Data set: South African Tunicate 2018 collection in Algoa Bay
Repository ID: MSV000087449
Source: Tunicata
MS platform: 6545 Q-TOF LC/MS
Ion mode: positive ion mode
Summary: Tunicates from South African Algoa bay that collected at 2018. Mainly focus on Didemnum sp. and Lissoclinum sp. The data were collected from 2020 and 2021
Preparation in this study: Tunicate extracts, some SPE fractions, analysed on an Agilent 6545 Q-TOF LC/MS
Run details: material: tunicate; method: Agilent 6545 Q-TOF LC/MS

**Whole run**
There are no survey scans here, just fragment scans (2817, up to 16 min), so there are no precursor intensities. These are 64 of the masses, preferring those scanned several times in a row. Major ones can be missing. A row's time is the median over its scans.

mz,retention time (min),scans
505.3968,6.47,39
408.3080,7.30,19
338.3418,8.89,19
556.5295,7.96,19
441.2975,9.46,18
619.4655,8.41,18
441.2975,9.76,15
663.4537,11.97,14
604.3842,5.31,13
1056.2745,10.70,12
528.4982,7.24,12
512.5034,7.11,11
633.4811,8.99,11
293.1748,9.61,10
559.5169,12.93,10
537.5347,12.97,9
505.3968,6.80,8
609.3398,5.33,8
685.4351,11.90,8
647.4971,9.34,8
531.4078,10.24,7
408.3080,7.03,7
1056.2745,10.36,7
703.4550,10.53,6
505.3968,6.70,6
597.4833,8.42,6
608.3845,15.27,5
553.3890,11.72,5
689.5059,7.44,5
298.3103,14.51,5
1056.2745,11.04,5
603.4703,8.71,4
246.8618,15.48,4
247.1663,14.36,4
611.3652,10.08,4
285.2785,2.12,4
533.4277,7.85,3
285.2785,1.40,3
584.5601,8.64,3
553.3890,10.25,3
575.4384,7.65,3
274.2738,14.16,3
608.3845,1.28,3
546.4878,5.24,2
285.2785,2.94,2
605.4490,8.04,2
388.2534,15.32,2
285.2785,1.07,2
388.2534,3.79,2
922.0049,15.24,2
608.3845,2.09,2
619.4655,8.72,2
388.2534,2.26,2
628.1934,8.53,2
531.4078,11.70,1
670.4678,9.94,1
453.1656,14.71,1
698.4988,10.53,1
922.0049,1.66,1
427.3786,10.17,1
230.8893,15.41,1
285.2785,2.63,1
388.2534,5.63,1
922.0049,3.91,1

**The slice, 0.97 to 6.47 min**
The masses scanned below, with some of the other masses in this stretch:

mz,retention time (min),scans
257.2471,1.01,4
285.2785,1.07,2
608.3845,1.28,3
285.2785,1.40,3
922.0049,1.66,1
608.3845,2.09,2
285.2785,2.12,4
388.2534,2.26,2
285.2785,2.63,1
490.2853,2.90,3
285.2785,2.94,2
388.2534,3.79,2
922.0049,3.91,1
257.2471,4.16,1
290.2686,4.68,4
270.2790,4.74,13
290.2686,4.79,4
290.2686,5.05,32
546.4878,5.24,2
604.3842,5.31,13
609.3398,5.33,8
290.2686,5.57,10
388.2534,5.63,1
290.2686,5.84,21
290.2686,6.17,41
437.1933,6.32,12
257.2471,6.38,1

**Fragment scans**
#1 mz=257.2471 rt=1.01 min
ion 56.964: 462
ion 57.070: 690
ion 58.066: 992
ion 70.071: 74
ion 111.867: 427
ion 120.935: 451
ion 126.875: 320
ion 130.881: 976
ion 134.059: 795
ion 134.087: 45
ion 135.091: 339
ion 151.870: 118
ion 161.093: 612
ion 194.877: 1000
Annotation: Ion formula probably C16H33O2+. A better scan would help confirm this. Some main peaks are unassigned, so the spectrum may be mixed.

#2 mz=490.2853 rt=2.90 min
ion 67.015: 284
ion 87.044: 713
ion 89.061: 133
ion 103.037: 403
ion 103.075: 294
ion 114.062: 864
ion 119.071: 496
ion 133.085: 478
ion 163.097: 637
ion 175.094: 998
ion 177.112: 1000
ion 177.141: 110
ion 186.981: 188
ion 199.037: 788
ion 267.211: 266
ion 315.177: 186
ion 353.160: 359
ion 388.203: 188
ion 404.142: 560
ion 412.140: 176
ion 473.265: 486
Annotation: By mass alone: 119.071 C5H11O3+, 87.044 C4H7O2+.

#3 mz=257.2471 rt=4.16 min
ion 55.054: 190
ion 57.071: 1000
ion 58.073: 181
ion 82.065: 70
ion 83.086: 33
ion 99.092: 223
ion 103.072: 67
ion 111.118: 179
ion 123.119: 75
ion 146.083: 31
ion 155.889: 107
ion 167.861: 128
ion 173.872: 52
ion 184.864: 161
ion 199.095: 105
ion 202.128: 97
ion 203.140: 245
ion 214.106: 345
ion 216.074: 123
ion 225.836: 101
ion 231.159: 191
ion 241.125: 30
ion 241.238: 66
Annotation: Ion formula probably C16H33O2+. A better scan would help confirm this. Some main peaks are unassigned, so the spectrum may be mixed.

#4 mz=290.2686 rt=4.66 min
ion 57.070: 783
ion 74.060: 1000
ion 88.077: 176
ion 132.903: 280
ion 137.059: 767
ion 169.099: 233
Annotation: Ion C16H36NO3+, likely [M+H]+ of C16H35NO3; structure open. (p = 0.95).
Fragment ions: 57.070: C4H9+ | 74.060: C3H8NO+
Candidates for C16H32O3 [M+NH4]+, with the chance of each: hydroxyhexadecanoate, CCCCCCCCCCCCCCC(O)C(=O)O 11% | something else 89%

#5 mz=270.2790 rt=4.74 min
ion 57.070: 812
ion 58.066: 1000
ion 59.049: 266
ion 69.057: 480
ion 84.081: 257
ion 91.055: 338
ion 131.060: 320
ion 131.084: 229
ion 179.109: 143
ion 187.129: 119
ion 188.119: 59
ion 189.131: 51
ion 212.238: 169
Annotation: The ion is C17H36NO+. (p = 0.96).
Fragment ions: 57.070: C4H9+ | 58.066: C3H8N+ | 59.049: C3H7O+ | 84.081: C5H10N+ | 212.238: C14H30N+

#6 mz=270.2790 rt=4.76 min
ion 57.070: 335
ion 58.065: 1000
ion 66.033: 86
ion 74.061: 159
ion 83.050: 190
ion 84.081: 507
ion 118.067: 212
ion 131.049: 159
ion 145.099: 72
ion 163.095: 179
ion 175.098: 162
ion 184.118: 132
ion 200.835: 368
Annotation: The ion is C17H36NO+. (p = 0.96).
Fragment ions: 57.070: C4H9+ | 58.065: C3H8N+ | 83.050: C5H7O+ | 84.081: C5H10N+

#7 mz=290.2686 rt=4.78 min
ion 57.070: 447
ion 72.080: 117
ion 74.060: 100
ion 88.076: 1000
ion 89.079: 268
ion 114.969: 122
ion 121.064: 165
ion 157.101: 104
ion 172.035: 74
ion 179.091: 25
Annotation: The ion is C16H36NO3+. (p = 0.97). Likely class: Organonitrogen compounds.
Fragment ions: 57.070: C4H9+ | 72.080: C4H10N+ | 74.060: C3H8NO+ | 88.076: C4H10NO+

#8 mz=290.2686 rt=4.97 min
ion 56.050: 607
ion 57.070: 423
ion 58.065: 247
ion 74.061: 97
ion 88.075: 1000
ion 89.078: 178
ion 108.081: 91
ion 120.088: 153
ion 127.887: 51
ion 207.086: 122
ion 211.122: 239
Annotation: The ion is C16H36NO3+. (p = 1.00).
Fragment ions: 56.050: C3H6N+ | 57.070: C4H9+ | 58.065: C3H8N+ | 88.075: C4H10NO+ | 108.081: C7H10N+

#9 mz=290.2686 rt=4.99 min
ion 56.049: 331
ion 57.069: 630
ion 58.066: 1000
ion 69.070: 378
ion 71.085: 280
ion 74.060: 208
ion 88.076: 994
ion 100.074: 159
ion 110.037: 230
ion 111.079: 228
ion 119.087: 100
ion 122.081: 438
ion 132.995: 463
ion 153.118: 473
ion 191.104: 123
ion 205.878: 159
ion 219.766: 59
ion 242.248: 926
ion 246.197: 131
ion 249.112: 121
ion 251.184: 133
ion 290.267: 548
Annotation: The ion is C16H36NO3+. (p = 0.99).
Fragment ions: 56.049: C3H6N+ | 57.069: C4H9+ | 58.066: C3H8N+ | 69.070: C5H9+ | 71.085: C5H11+ | 74.060: C3H8NO+ | 88.076: C4H10NO+ | 122.081: C4H12NO3+ | 242.248: C15H32NO+ | 290.267: C16H36NO3+ precursor
Candidates for C16H35NO3 [M+H]+, with the chance of each: N,N-bis(2-hydroxyethyl)dodecan-1-amine oxide, CCCCCCCCCCCC[N+]([O-])(CCO)CCO 30% | something else 70%

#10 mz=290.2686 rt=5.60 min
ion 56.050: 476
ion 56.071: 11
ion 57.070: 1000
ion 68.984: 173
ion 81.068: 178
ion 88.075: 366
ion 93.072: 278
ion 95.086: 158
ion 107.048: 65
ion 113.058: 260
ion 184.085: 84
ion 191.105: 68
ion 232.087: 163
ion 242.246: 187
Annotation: The ion is C16H36NO3+. (p = 0.91).
Fragment ions: 56.050: C3H6N+ | 57.070: C4H9+ | 88.075: C4H10NO+ | 95.086: C7H11+
Candidates for C16H32O3 [M+NH4]+, with the chance of each: hydroxyhexadecanoate, CCCCCCCCCCCCCCC(O)C(=O)O 11% | hexadecaneperoxoic acid, CCCCCCCCCCCCCCCC(=O)OO 4% | something else 85%

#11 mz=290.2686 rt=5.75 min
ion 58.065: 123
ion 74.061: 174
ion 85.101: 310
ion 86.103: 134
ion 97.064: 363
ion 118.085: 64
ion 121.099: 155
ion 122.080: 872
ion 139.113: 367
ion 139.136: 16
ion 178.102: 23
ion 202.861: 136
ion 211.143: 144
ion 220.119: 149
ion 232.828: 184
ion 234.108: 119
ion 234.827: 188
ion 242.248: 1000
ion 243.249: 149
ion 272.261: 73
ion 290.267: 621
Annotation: The ion is C16H36NO3+. (p = 0.91).
Fragment ions: 58.065: C3H8N+ | 85.101: C6H13+ | 97.064: C6H9O+ | 122.080: C4H12NO3+ | 139.113: C9H15O+ | 242.248: C15H32NO+ | 290.267: C16H36NO3+ precursor

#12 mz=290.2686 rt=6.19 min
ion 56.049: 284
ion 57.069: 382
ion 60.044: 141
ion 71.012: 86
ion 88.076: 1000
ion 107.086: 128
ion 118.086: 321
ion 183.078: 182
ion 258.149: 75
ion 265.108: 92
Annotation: The ion is C16H36NO3+. (p = 0.97). Likely class: Organonitrogen compounds.
Fragment ions: 56.049: C3H6N+ | 57.069: C4H9+ | 60.044: C2H6NO+ | 88.076: C4H10NO+ | 107.086: C8H11+ | 118.086: C5H12NO2+

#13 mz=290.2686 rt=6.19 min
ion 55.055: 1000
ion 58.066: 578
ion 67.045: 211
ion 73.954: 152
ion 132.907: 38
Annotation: The ion is C16H36NO3+. (p = 0.95).
Fragment ions: 55.055: C4H7+ | 58.066: C3H8N+
Candidates, with the chance of each: 14-hydroxytetradecyl acetate, CC(=O)OCCCCCCCCCCCCCCO as [M+NH4]+ 26% | 16-hydroxypalmitic acid, O=C(O)CCCCCCCCCCCCCCCO as [M+NH4]+ 18% | CCC(C)(CCOC)OCCC(C)(CC)OCCCN as [M+H]+ 4% | something else 52%

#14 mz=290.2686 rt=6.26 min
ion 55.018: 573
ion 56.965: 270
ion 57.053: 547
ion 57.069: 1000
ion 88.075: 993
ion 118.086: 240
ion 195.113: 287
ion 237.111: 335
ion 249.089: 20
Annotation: Ion C16H36NO3+, likely [M+H]+ of C16H35NO3; structure open. (p = 0.95).
Fragment ions: 55.018: C3H3O+ | 57.069: C4H9+ | 88.075: C4H10NO+ | 118.086: C5H12NO2+
Candidates, with the chance of each: hydroxyhexadecanoate, CCCCCCCCCCCCCCC(O)C(=O)O as [M+NH4]+ 15% | 3-[2-hydroxydodecyl(methyl)amino]propane-1,2-diol, CCCCCCCCCCC(O)CN(C)CC(O)CO as [M+H]+ 4% | something else 81%

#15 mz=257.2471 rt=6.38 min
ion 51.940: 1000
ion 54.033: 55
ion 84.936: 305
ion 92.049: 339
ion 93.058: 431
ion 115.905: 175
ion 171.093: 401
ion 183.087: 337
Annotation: Ion formula probably C16H33O2+. Some main peaks are unassigned, so the spectrum may be mixed.

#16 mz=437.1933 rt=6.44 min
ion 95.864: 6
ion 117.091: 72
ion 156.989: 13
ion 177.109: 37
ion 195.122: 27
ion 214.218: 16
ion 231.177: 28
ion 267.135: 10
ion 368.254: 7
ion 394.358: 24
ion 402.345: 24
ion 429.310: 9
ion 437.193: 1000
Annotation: Ion formula probably C24H30NaO6+. A better scan would help confirm this.

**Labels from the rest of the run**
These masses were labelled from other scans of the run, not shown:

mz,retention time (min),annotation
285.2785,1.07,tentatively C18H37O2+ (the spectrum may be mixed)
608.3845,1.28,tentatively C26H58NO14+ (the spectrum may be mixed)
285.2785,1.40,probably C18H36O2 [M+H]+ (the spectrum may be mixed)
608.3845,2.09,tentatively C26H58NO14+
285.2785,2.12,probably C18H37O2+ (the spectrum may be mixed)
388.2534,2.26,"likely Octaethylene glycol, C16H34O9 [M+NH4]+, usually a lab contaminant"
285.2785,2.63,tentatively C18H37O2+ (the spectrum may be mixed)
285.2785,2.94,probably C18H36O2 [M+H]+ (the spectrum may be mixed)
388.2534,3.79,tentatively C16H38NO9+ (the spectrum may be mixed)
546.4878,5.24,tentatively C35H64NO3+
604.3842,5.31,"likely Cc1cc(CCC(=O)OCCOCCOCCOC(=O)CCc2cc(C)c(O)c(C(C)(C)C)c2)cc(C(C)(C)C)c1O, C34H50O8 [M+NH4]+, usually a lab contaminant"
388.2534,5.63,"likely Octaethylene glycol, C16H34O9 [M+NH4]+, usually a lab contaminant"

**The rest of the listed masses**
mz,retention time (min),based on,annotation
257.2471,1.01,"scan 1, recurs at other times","tentatively C16H33O2+ (the spectrum may be mixed) (perhaps background, or a peak's tail)"
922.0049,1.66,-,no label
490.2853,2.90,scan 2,no label
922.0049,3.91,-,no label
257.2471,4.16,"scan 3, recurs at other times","tentatively C16H33O2+ (the spectrum may be mixed) (perhaps background, or a peak's tail)"
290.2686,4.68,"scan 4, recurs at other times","probably C16H35NO3 [M+H]+ (perhaps background, or a peak's tail)"
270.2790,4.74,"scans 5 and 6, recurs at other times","C17H36NO+ (perhaps background, or a peak's tail)"
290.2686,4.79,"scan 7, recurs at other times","C16H36NO3+ (perhaps background, or a peak's tail)"
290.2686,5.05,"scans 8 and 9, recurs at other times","C16H36NO3+ (perhaps background, or a peak's tail)"
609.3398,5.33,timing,"probably [M+Na]+ of the molecule that gives 604.3842 (C34H50O8), usually a lab contaminant"
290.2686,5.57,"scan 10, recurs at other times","C16H36NO3+ (perhaps background, or a peak's tail)"
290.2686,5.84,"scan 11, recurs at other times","C16H36NO3+ (perhaps background, or a peak's tail)"
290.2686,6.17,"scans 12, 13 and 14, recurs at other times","probably C16H35NO3 [M+H]+ (perhaps background, or a peak's tail)"
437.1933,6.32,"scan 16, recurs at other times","tentatively C24H30NaO6+ (perhaps background, or a peak's tail)"
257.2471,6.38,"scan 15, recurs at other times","tentatively C16H33O2+ (the spectrum may be mixed) (perhaps background, or a peak's tail)"

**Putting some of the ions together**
- At 5.31 min, 2 masses probably come from one molecule, likely Cc1cc(CCC(=O)OCCOCCOCCOC(=O)CCc2cc(C)c(O)c(C(C)(C)C)c2)cc(C(C)(C)C)c1O (C34H50O8), usually a lab contaminant: 604.3842 [M+NH4]+ and 609.3398 [M+Na]+.